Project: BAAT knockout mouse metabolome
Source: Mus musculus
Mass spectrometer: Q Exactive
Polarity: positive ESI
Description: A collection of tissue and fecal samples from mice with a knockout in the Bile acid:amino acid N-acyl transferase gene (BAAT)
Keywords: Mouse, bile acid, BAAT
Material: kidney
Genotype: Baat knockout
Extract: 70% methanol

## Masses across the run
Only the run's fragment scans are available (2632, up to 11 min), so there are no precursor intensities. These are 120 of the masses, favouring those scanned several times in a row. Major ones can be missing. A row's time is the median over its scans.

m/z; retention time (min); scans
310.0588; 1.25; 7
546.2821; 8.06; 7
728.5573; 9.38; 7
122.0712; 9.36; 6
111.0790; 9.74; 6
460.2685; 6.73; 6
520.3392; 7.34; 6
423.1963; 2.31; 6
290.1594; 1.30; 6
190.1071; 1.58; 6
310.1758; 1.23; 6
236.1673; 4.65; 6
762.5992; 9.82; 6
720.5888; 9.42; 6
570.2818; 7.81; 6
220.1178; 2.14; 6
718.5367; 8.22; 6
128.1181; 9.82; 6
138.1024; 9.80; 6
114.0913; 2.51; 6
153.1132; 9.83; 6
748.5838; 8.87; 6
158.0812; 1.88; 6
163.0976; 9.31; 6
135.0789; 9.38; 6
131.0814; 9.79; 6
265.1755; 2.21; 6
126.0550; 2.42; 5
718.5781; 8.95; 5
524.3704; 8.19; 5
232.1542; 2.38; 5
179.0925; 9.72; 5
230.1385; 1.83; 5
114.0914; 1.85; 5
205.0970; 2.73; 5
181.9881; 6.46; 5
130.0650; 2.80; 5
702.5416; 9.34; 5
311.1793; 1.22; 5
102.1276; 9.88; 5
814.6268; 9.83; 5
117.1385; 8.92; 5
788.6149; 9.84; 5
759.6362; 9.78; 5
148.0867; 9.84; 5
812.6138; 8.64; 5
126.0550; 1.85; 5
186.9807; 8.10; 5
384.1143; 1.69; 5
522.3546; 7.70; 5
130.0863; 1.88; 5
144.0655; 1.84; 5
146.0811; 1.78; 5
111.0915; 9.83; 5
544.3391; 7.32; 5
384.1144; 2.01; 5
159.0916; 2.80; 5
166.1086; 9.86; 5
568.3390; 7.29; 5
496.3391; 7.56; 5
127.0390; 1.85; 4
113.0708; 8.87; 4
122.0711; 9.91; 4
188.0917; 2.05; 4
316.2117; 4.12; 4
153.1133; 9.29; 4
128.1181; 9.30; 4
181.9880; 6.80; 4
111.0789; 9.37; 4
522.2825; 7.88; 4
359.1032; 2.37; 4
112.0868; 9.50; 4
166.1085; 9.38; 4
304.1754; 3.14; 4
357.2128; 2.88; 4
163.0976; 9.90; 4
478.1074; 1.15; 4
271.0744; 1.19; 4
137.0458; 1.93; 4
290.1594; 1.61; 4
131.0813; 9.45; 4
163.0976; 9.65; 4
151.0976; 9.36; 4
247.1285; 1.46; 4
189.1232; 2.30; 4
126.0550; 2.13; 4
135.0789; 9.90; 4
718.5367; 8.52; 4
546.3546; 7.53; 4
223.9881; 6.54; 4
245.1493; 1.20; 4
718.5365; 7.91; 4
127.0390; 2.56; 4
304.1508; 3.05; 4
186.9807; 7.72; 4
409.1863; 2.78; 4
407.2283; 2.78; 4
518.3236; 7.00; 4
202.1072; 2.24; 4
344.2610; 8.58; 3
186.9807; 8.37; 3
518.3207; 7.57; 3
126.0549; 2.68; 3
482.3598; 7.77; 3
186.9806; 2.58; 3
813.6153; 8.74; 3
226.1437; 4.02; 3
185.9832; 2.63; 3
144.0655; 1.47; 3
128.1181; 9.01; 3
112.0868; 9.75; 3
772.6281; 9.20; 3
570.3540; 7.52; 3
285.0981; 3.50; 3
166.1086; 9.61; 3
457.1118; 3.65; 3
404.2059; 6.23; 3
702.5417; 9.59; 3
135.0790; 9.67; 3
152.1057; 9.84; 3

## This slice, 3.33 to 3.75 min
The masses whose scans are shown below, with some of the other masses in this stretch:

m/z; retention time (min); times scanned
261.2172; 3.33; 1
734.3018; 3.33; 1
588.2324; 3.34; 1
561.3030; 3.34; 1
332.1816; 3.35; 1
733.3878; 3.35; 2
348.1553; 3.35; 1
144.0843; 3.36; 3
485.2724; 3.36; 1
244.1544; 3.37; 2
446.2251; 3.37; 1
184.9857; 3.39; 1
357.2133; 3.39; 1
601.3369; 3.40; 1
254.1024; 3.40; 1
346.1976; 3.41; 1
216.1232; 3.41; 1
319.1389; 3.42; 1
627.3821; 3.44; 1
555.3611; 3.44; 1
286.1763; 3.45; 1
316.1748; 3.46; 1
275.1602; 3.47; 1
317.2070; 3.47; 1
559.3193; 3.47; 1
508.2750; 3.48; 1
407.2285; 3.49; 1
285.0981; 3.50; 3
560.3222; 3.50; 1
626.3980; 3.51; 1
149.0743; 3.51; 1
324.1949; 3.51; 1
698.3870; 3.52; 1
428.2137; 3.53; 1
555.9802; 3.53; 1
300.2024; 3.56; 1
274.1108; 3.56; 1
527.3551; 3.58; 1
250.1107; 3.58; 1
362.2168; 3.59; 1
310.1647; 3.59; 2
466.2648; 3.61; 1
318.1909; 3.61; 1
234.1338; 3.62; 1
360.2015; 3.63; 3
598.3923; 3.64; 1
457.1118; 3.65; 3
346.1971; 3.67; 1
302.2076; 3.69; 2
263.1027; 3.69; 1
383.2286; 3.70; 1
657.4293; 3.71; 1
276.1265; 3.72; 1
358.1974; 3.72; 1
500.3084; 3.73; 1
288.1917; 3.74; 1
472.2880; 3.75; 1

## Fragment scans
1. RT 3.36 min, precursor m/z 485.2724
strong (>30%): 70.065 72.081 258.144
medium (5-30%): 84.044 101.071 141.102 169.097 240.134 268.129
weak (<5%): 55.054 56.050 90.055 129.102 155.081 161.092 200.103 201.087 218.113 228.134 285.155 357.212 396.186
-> Likely formula C21H36N6O7 ([M+H]+, ion C21H37N6O7+). (p = 0.86).
Peak formulas, by exact mass: 396.186: C17H26N5O6+ (loss of C4H11NO) | 268.129: C12H18N3O4+ | 258.144: C11H20N3O4+ | 240.134: C11H18N3O3+ | 228.134: C10H18N3O3+ | 200.103: C8H14N3O3+ | 169.097: C8H13N2O2+ | 141.102: C7H13N2O+ | 101.071: C4H9N2O+ | 90.055: C3H8NO2+ | 84.044: C4H6NO+ | 72.081: C4H10N+ | 70.065: C4H8N+ | 55.054: C4H7+
Ranked candidates for C21H36N6O7 [M+H]+: CC(NC(=O)C(C)NC(=O)C1CCCN1C(=O)C(CCC(N)=O)NC(=O)C(N)C(C)C)C(=O)O (in silico) (0.18) | not listed (0.82)

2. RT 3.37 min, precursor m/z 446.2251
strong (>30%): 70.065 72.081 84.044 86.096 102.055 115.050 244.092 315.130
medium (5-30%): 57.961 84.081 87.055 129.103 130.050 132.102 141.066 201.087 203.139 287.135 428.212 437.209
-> Tentatively CC(C)CC(NC(=O)C(C)NC(=O)C(CCC(=O)O)NC(=O)CNC(=O)CN)C(=O)O or a related isomer (C18H31N5O8, [M+H]+). (p = 0.51).
Peak formulas, by exact mass: 428.212: C18H30N5O7+ (loss of H2O) | 315.130: C12H19N4O6+ (loss of C6H13NO2) | 287.135: C11H19N4O5+ (loss of C7H13NO3) | 244.092: C9H14N3O5+ | 203.139: C9H19N2O3+ | 201.087: C8H13N2O4+ | 141.066: C6H9N2O2+ | 132.102: C6H14NO2+ | 130.050: C5H8NO3+ | 129.103: C6H13N2O+ | 115.050: C4H7N2O2+ | 102.055: C4H8NO2+ | 87.055: C3H7N2O+ | 86.096: C5H12N+ | 84.081: C5H10N+ | 84.044: C4H6NO+ | 72.081: C4H10N+ | 70.065: C4H8N+
Ranked candidates for C18H31N5O8 [M+H]+: CC(C)CC(NC(=O)C(C)NC(=O)C(CCC(=O)O)NC(=O)CNC(=O)CN)C(=O)O (0.18) | not listed (0.82)

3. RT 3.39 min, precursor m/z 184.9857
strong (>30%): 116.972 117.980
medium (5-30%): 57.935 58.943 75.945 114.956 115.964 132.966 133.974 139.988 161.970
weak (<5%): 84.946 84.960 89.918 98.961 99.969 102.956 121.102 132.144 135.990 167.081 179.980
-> Reads as inorganic or metal-containing ion. (p = 0.80)

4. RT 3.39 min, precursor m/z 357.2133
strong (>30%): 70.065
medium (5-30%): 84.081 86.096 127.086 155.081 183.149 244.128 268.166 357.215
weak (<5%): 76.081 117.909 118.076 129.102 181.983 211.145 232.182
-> Likely formula C16H28N4O5 ([M+H]+, ion C16H29N4O5+). (p = 0.96).
Peak formulas, by exact mass: 357.215: C16H29N4O5+ (precursor) | 244.128: C10H18N3O4+ (loss of C6H11NO) | 211.145: C11H19N2O2+ (loss of C5H10N2O3) | 183.149: C10H19N2O+ (loss of C6H10N2O4) | 155.081: C7H11N2O2+ | 127.086: C6H11N2O+ | 86.096: C5H12N+ | 84.081: C5H10N+ | 70.065: C4H8N+
Ranked candidates for C16H28N4O5 [M+H]+: CCC(C)C(N)C(=O)NCC(=O)N1CCCC1C(=O)NC(C)C(=O)O (in silico) (0.20) | not listed (0.80)

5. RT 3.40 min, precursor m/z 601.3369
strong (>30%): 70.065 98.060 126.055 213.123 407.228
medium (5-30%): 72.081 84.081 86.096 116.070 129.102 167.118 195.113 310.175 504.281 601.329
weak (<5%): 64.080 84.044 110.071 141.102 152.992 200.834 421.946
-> Likely O=C(O)C1CCCN1C(=O)C1CCCN1C(=O)C1CCCN1C(=O)C1CCCN1C(=O)C1CCCN1C(=O)C1CCCN1 or a close isomer (C30H44N6O7, [M+H]+). (p = 0.74).
Peak formulas, by exact mass: 601.329: C30H45N6O7+ (precursor) | 504.281: C25H38N5O6+ (loss of C5H7NO) | 407.228: C20H31N4O5+ (loss of C10H14N2O2) | 310.175: C15H24N3O4+ | 213.123: C10H17N2O3+ | 195.113: C10H15N2O2+ | 167.118: C9H15N2O+ | 129.102: C6H13N2O+ | 126.055: C6H8NO2+ | 116.070: C5H10NO2+ | 110.071: C5H8N3+ | 98.060: C5H8NO+ | 86.096: C5H12N+ | 84.081: C5H10N+ | 84.044: C4H6NO+ | 72.081: C4H10N+ | 70.065: C4H8N+

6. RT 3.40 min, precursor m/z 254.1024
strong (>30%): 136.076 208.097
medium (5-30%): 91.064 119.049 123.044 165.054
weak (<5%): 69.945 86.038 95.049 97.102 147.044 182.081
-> Tentatively N-Lactoyl-tyrosine (N-Lac-Tyr), CC(O)C(=O)NC(Cc1ccc(O)cc1)C(=O)O (C12H15NO5, [M+H]+). (p = 0.64).
Peak formulas, by exact mass: 208.097: C11H14NO3+ (loss of CH2O2) | 182.081: C9H12NO3+ (loss of C3H4O2) | 165.054: C9H9O3+ (loss of C3H7NO2) | 136.076: C8H10NO+ (loss of C4H6O4) | 123.044: C7H7O2+ (loss of C5H9NO3) | 119.049: C8H7O+ (loss of C4H9NO4)
Ranked candidates for C12H15NO5 [M+H]+: N-Lactoyl-tyrosine (N-Lac-Tyr), CC(O)C(=O)NC(Cc1ccc(O)cc1)C(=O)O (0.64) | not listed (0.36)

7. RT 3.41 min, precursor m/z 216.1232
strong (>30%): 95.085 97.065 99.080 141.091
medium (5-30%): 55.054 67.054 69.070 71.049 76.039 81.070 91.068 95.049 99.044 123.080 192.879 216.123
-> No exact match. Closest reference: *N=CC(=O)O with * = one 8:1 acyl chain ([M+H]+ 198.1125), shifted by +18.0106 (+H2O). 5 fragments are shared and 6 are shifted. That gives C10H18NO4+. Treat the relationship as a lead only.
Peak formulas, by exact mass: 216.123: C10H18NO4+ (precursor) | 141.091: C8H13O2+ (loss of C2H5NO2) | 123.080: C8H11O+ (loss of C2H7NO3) | 99.080: C6H11O+ (loss of C4H7NO3) | 99.044: C5H7O2+ (loss of C5H11NO2) | 97.065: C6H9O+ (loss of C4H9NO3) | 95.085: C7H11+ (loss of C3H7NO4) | 95.049: C6H7O+ (loss of C4H11NO3) | 81.070: C6H9+ (loss of C4H9NO4) | 76.039: C2H6NO2+ (loss of C8H12O2) | 71.049: C4H7O+ (loss of C6H11NO3) | 67.054: C5H7+ (loss of C5H11NO4) | 55.054: C4H7+ (loss of C6H11NO4)

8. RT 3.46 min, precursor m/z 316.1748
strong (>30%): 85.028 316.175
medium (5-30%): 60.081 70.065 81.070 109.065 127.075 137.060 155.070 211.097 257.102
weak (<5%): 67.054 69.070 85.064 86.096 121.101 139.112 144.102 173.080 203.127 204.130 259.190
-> Fragments are those of a acylcarnitine. Mass fits CAR 8:2;O2, C15H25NO6, as [M+H]+.
Peak formulas, by exact mass: 316.175: C15H26NO6+ (precursor) | 257.102: C12H17O6+ (loss of C3H9N) | 211.097: C11H15O4+ (loss of C4H11NO2) | 203.127: C10H19O4+ (loss of C5H7NO2) | 155.070: C8H11O3+ (loss of C7H15NO3) | 137.060: C8H9O2+ (loss of C7H17NO4) | 127.075: C7H11O2+ (loss of C8H15NO4) | 109.065: C7H9O+ | 85.028: C4H5O2+ | 81.070: C6H9+ | 70.065: C4H8N+ | 60.081: C3H10N+

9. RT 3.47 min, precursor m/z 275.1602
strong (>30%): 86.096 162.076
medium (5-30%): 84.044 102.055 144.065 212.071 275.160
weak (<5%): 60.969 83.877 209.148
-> Likely formula C12H22N2O5 ([M+H]+, ion C12H23N2O5+). (p = 0.99).
Peak formulas, by exact mass: 275.160: C12H23N2O5+ (precursor) | 162.076: C6H12NO4+ (loss of C6H11NO) | 144.065: C6H10NO3+ (loss of C6H13NO2) | 102.055: C4H8NO2+ (loss of C8H15NO3) | 86.096: C5H12N+ (loss of C7H11NO5) | 84.044: C4H6NO+ (loss of C8H17NO4)
Ranked candidates for C12H22N2O5 [M+H]+: COC(=O)C(CCC(=O)O)NC(=O)C(N)CC(C)C (in silico) (0.11) | not listed (0.89)

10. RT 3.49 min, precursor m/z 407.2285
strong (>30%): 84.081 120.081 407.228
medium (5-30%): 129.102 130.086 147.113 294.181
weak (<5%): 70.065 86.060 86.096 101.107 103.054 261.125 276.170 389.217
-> Likely formula C20H30N4O5 ([M+H]+, ion C20H31N4O5+). (p = 1.00).
Peak formulas, by exact mass: 407.228: C20H31N4O5+ (precursor) | 294.181: C15H24N3O3+ (loss of C5H7NO2) | 147.113: C6H15N2O2+ | 130.086: C6H12NO2+ | 129.102: C6H13N2O+ | 120.081: C8H10N+ | 84.081: C5H10N+
Ranked candidates for C20H30N4O5 [M+H]+: CC(=O)NC(C)C(=O)NC(Cc1ccccc1)C(=O)NC(CCCCN)C(=O)O (in silico) (0.22) | not listed (0.78)

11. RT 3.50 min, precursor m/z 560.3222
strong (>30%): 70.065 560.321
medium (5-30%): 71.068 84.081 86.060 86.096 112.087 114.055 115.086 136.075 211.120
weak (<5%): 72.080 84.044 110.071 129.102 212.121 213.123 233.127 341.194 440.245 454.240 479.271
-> Low-mass fragments fit 136.075 C8H10NO+, 115.086 C5H11N2O+, 114.055 C5H8NO2+, 112.087 C5H10N3+, 86.096 C5H12N+, 86.060 C4H8NO+, 84.081 C5H10N+, 70.065 C4H8N+. Commonly read as 70.065 (proline immonium), though other structures fit.

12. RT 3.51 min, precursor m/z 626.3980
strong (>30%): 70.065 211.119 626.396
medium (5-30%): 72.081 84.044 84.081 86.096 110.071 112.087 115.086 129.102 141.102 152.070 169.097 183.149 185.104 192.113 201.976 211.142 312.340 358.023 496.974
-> Tentative composition C28H52N9O7+. This ion alone may not settle the call. (p = 0.68).
Peak formulas, by exact mass: 626.396: C28H52N9O7+ (precursor) | 211.119: C9H15N4O2+ | 192.113: C10H14N3O+ | 185.104: C7H13N4O2+ | 183.149: C10H19N2O+ | 169.097: C8H13N2O2+ | 152.070: C8H10NO2+ | 141.102: C7H13N2O+ | 129.102: C6H13N2O+ | 115.086: C5H11N2O+ | 112.087: C5H10N3+ | 110.071: C5H8N3+ | 86.096: C5H12N+ | 84.081: C5H10N+ | 84.044: C4H6NO+ | 72.081: C4H10N+ | 70.065: C4H8N+

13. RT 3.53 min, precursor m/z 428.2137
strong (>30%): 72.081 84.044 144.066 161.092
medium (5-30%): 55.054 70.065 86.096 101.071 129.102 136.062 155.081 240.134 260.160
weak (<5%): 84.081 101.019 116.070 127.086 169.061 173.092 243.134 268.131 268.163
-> Likely formula C18H29N5O7 ([M+H]+, ion C18H30N5O7+). (p = 0.92).
Peak formulas, by exact mass: 260.160: C11H22N3O4+ (loss of C7H8N2O3) | 240.134: C11H18N3O3+ (loss of C7H12N2O4) | 169.061: C7H9N2O3+ | 161.092: C6H13N2O3+ | 155.081: C7H11N2O2+ | 144.066: C6H10NO3+ | 136.062: C5H6N5+ | 129.102: C6H13N2O+ | 127.086: C6H11N2O+ | 101.071: C4H9N2O+ | 86.096: C5H12N+ | 84.081: C5H10N+ | 84.044: C4H6NO+ | 72.081: C4H10N+ | 70.065: C4H8N+ | 55.054: C4H7+
Ranked candidates for C18H29N5O7 [M+H]+: COC(=O)C(CCC(N)=O)NC(=O)C(NC(=O)CNC(=O)C1CCC(=O)N1)C(C)C (in silico) (0.21) | not listed (0.79)

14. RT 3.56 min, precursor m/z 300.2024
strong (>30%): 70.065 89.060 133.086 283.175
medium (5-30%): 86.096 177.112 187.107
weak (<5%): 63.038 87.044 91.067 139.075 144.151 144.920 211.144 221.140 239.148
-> Ion formula C12H30NO7+; adduct and structure open. (p = 1.00).
Peak formulas, by exact mass: 283.175: C12H27O7+ (loss of NH3) | 133.086: C6H13O3+ | 89.060: C4H9O2+

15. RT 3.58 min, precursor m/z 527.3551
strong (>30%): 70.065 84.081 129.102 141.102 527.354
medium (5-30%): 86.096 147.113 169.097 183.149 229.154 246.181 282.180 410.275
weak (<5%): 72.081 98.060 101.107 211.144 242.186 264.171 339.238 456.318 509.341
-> Likely formula C25H46N6O6 ([M+H]+, ion C25H47N6O6+). (p = 0.98).
Peak formulas, by exact mass: 527.354: C25H47N6O6+ (precursor) | 410.275: C20H36N5O4+ (loss of C5H11NO2) | 282.180: C14H24N3O3+ | 246.181: C11H24N3O3+ | 229.154: C11H21N2O3+ | 183.149: C10H19N2O+ | 169.097: C8H13N2O2+ | 147.113: C6H15N2O2+ | 141.102: C7H13N2O+ | 129.102: C6H13N2O+ | 86.096: C5H12N+ | 84.081: C5H10N+ | 70.065: C4H8N+
Ranked candidates for C25H46N6O6 [M+H]+: CCC(C)C(NC(=O)C1CCCN1C(=O)C(C)N)C(=O)NC(CCCCN)C(=O)NC(C(=O)O)C(C)C (in silico) (0.16) | not listed (0.84)

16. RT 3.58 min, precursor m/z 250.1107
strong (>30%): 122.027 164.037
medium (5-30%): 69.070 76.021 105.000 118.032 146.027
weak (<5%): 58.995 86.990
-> Likely formula C10H19NO4S ([M+H]+, ion C10H20NO4S+). (p = 0.97).
Peak formulas, by exact mass: 164.037: C5H10NO3S+ (loss of C5H10O) | 146.027: C5H8NO2S+ (loss of C5H12O2) | 122.027: C3H8NO2S+ (loss of C7H12O2) | 118.032: C4H8NOS+ (loss of C6H12O3) | 105.000: C3H5O2S+ (loss of C7H15NO2) | 76.021: C2H6NS+ (loss of C8H14O4) | 69.070: C5H9+ (loss of C5H11NO4S)
Ranked candidates for C10H19NO4S [M+H]+: N-acetylfelinine*, CC(=O)NC(CSC(C)(C)CCO)C(=O)O (0.17) | CC(=O)NC(CSCCC(C)(C)O)C(=O)O (0.04) | not listed (0.79)

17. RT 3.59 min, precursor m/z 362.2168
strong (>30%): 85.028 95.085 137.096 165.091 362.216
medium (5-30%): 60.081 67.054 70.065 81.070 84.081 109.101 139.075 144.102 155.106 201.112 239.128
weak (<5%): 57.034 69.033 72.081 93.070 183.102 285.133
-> [M+H]+ of CAR 10:1;O3, C17H31NO7. (p = 0.99).
Peak formulas, by exact mass: 362.216: C17H32NO7+ (precursor) | 201.112: C10H17O4+ (loss of C7H15NO3) | 183.102: C10H15O3+ (loss of C7H17NO4) | 165.091: C10H13O2+ | 155.106: C9H15O2+ | 144.102: C7H14NO2+ | 139.075: C8H11O2+ | 137.096: C9H13O+ | 109.101: C8H13+ | 95.085: C7H11+ | 93.070: C7H9+ | 85.028: C4H5O2+ | 84.081: C5H10N+ | 81.070: C6H9+ | 72.081: C4H10N+ | 70.065: C4H8N+ | 67.054: C5H7+ | 60.081: C3H10N+

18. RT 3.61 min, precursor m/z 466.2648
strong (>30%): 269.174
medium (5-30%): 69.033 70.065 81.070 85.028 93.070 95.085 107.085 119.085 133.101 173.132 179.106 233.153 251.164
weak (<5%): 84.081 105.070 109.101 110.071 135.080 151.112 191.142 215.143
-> Ion formula C21H40NO10+; adduct and structure open. (p = 0.91).
Peak formulas, by exact mass: 269.174: C15H25O4+ (loss of C6H15NO6) | 251.164: C15H23O3+ | 233.153: C15H21O2+ | 215.143: C15H19O+ | 191.142: C13H19O+ | 179.106: C11H15O2+ | 173.132: C13H17+ | 151.112: C10H15O+ | 135.080: C9H11O+ | 133.101: C10H13+ | 119.085: C9H11+ | 109.101: C8H13+ | 107.085: C8H11+ | 105.070: C8H9+ | 95.085: C7H11+ | 93.070: C7H9+ | 85.028: C4H5O2+ | 81.070: C6H9+ | 69.033: C4H5O+

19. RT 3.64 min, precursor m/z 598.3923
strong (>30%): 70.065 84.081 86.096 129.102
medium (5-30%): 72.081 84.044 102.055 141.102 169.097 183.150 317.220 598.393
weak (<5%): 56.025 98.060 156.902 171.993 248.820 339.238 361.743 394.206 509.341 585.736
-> Likely formula C28H51N7O7 ([M+H]+, ion C28H52N7O7+). (p = 0.93).
Peak formulas, by exact mass: 598.393: C28H52N7O7+ (precursor) | 183.150: C10H19N2O+ | 169.097: C8H13N2O2+ | 141.102: C7H13N2O+ | 129.102: C6H13N2O+ | 102.055: C4H8NO2+ | 86.096: C5H12N+ | 84.081: C5H10N+ | 84.044: C4H6NO+ | 72.081: C4H10N+ | 70.065: C4H8N+

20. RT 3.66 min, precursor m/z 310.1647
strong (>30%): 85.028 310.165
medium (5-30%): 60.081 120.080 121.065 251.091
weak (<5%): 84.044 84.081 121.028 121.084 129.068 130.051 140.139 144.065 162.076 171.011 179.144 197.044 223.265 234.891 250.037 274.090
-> Ion formula C16H24NO5+; adduct and structure open. (p = 0.99).
Peak formulas, by exact mass: 310.165: C16H24NO5+ (precursor) | 251.091: C13H15O5+ (loss of C3H9N) | 121.065: C8H9O+ (loss of C8H15NO4) | 120.080: C8H10N+ (loss of C8H14O5) | 85.028: C4H5O2+ | 60.081: C3H10N+

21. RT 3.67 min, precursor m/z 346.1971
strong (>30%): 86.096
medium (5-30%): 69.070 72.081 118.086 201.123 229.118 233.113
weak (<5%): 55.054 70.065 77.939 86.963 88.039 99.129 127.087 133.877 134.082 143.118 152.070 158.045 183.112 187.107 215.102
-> Likely formula C15H27N3O6 ([M+H]+, ion C15H28N3O6+). (p = 1.00). Likely class: Polypeptides.
Peak formulas, by exact mass: 233.113: C9H17N2O5+ (loss of C6H11NO) | 229.118: C10H17N2O4+ (loss of C5H11NO2) | 201.123: C9H17N2O3+ (loss of C6H11NO3) | 187.107: C8H15N2O3+ (loss of C7H13NO3) | 118.086: C5H12NO2+ | 88.039: C3H6NO2+ | 86.096: C5H12N+ | 72.081: C4H10N+ | 69.070: C5H9+
Ranked candidates for C15H27N3O6 [M+H]+: Ile-Asp-Val, CCC(C)C(N)C(=O)NC(CC(=O)O)C(=O)NC(C(=O)O)C(C)C (0.48) | Leu-Asp-Val, CC(C)CC(N)C(=O)NC(CC(=O)O)C(=O)NC(C(=O)O)C(C)C (0.17) | not listed (0.35)

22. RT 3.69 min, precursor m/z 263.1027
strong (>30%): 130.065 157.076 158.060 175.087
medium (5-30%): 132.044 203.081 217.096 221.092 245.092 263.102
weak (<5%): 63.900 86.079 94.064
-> Likely formula C13H14N2O4 ([M+H]+, ion C13H15N2O4+). (p = 0.98).
Peak formulas, by exact mass: 263.102: C13H15N2O4+ (precursor) | 245.092: C13H13N2O3+ (loss of H2O) | 221.092: C11H13N2O3+ (loss of C2H2O) | 217.096: C12H13N2O2+ (loss of CH2O2) | 203.081: C11H11N2O2+ (loss of C2H4O2) | 175.087: C10H11N2O+ (loss of C3H4O3) | 158.060: C10H8NO+ (loss of C3H7NO3) | 157.076: C10H9N2+ (loss of C3H6O4) | 132.044: C8H6NO+ (loss of C5H9NO3) | 130.065: C9H8N+ (loss of C4H7NO4)
Ranked candidates for C13H14N2O4 [M+H]+: CC(=O)N1C(C(=O)O)CC2(O)c3ccccc3NC12 (0.40) | 2-acetamido-3-(2-oxo-1,3-dihydroindol-3-yl)propanoic acid, CC(=O)NC(CC1C(=O)Nc2ccccc21)C(=O)O (0.16) | not listed (0.44)

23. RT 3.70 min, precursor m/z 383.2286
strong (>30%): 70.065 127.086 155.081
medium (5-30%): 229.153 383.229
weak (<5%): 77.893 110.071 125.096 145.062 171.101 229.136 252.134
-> Likely formula C18H30N4O5 ([M+H]+, ion C18H31N4O5+). (p = 1.00).
Peak formulas, by exact mass: 383.229: C18H31N4O5+ (precursor) | 229.153: C11H21N2O3+ (loss of C7H10N2O2) | 171.101: C9H15O3+ | 155.081: C7H11N2O2+ | 127.086: C6H11N2O+ | 70.065: C4H8N+
Ranked candidates for C18H30N4O5 [M+H]+: CC(C)CC(NC(=O)C1CCCN1C(=O)C1CCCN1C(=O)CN)C(=O)O (in silico) (0.10) | CCC(C)C(NC(=O)C1CCCN1C(=O)C1CCCN1C(=O)CN)C(=O)O (in silico) (0.06) | not listed (0.84)

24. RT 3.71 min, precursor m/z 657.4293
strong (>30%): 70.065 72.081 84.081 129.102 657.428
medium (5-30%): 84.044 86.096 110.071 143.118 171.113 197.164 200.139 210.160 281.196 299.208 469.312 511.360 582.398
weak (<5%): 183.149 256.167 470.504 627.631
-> Likely formula C30H56N8O8 ([M+H]+, ion C30H57N8O8+). (p = 0.97).
Peak formulas, by exact mass: 657.428: C30H57N8O8+ (precursor) | 511.360: C25H47N6O5+ (loss of C5H10N2O3) | 469.312: C22H41N6O5+ (loss of C8H16N2O3) | 299.208: C14H27N4O3+ | 210.160: C11H20N3O+ | 200.139: C9H18N3O2+ | 183.149: C10H19N2O+ | 171.113: C8H15N2O2+ | 143.118: C7H15N2O+ | 129.102: C6H13N2O+ | 110.071: C5H8N3+ | 86.096: C5H12N+ | 84.081: C5H10N+ | 84.044: C4H6NO+ | 72.081: C4H10N+ | 70.065: C4H8N+

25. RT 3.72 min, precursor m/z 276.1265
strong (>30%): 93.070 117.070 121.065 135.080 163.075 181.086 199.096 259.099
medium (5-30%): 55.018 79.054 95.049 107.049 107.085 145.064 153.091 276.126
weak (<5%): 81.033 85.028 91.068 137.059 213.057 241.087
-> Likely formula C12H18O4S ([M+NH4]+, ion C12H22NO4S+). (p = 0.92).
Peak formulas, by exact mass: 276.126: C12H22NO4S+ (precursor) | 259.099: C12H19O4S+ (loss of NH3) | 199.096: C10H15O4+ (loss of C2H7NS) | 181.086: C10H13O3+ | 163.075: C10H11O2+ | 153.091: C9H13O2+ (loss of C3H9NO2S) | 145.064: C10H9O+ | 137.059: C8H9O2+ | 135.080: C9H11O+ | 121.065: C8H9O+ | 117.070: C9H9+ | 107.085: C8H11+ (loss of C4H11NO4S) | 107.049: C7H7O+ | 95.049: C6H7O+ (loss of C6H15NO3S) | 93.070: C7H9+ (loss of C5H13NO4S) | 79.054: C6H7+ (loss of C6H15NO4S) | 55.018: C3H3O+

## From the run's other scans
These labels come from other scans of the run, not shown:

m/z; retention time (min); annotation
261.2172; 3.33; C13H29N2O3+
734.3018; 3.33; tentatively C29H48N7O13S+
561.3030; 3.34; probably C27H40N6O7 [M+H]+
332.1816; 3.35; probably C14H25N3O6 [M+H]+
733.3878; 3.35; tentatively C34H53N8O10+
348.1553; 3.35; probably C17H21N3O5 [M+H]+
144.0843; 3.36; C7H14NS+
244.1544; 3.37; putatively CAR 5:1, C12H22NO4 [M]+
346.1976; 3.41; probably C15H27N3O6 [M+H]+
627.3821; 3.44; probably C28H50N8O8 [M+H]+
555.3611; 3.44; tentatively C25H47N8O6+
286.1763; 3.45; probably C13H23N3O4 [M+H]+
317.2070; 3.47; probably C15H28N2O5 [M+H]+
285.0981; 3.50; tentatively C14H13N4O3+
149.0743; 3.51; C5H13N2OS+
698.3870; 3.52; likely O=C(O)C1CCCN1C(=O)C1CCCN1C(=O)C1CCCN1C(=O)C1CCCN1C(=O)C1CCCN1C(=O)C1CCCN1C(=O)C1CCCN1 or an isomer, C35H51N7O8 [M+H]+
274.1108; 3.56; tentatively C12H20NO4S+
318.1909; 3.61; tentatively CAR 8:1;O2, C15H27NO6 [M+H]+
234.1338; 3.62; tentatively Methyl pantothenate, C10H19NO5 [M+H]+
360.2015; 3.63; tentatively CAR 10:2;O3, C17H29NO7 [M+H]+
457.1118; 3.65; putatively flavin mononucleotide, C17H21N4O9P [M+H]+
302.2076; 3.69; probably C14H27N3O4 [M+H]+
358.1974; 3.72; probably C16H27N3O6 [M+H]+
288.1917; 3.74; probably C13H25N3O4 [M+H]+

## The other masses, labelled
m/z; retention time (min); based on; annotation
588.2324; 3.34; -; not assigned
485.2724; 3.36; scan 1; probably C21H36N6O7 [M+H]+
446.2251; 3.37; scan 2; tentatively CC(C)CC(NC(=O)C(C)NC(=O)C(CCC(=O)O)NC(=O)CNC(=O)CN)C(=O)O or an isomer, C18H31N5O8 [M+H]+
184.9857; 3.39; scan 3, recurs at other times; probably an inorganic or metal-containing ion (perhaps background, or a peak's tail)
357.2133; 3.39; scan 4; probably C16H28N4O5 [M+H]+
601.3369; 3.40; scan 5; likely O=C(O)C1CCCN1C(=O)C1CCCN1C(=O)C1CCCN1C(=O)C1CCCN1C(=O)C1CCCN1C(=O)C1CCCN1 or an isomer, C30H44N6O7 [M+H]+, usually a lab contaminant
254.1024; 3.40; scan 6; tentatively N-Lactoyl-tyrosine (N-Lac-Tyr), C12H15NO5 [M+H]+
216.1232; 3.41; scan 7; C10H18NO4+
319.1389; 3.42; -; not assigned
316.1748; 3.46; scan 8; CAR 8:2;O2, C15H25NO6 [M+H]+
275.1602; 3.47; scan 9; probably C12H22N2O5 [M+H]+
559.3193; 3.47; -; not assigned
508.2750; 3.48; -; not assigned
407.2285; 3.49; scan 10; probably C20H30N4O5 [M+H]+
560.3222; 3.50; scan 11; not assigned
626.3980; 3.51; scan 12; tentatively C28H52N9O7+
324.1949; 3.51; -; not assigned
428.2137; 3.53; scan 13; probably C18H29N5O7 [M+H]+
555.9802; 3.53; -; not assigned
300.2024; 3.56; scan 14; C12H30NO7+
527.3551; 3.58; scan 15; probably C25H46N6O6 [M+H]+
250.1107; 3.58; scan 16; probably C10H19NO4S [M+H]+
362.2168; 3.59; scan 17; CAR 10:1;O3, C17H31NO7 [M+H]+
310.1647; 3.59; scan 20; C16H24NO5+
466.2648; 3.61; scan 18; C21H40NO10+
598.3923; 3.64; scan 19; probably C28H51N7O7 [M+H]+
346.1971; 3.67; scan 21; probably C15H27N3O6 [M+H]+
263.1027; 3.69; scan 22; probably C13H14N2O4 [M+H]+
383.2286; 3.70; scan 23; probably C18H30N4O5 [M+H]+
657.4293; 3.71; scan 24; probably C30H56N8O8 [M+H]+
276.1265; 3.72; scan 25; probably C12H18O4S [M+NH4]+
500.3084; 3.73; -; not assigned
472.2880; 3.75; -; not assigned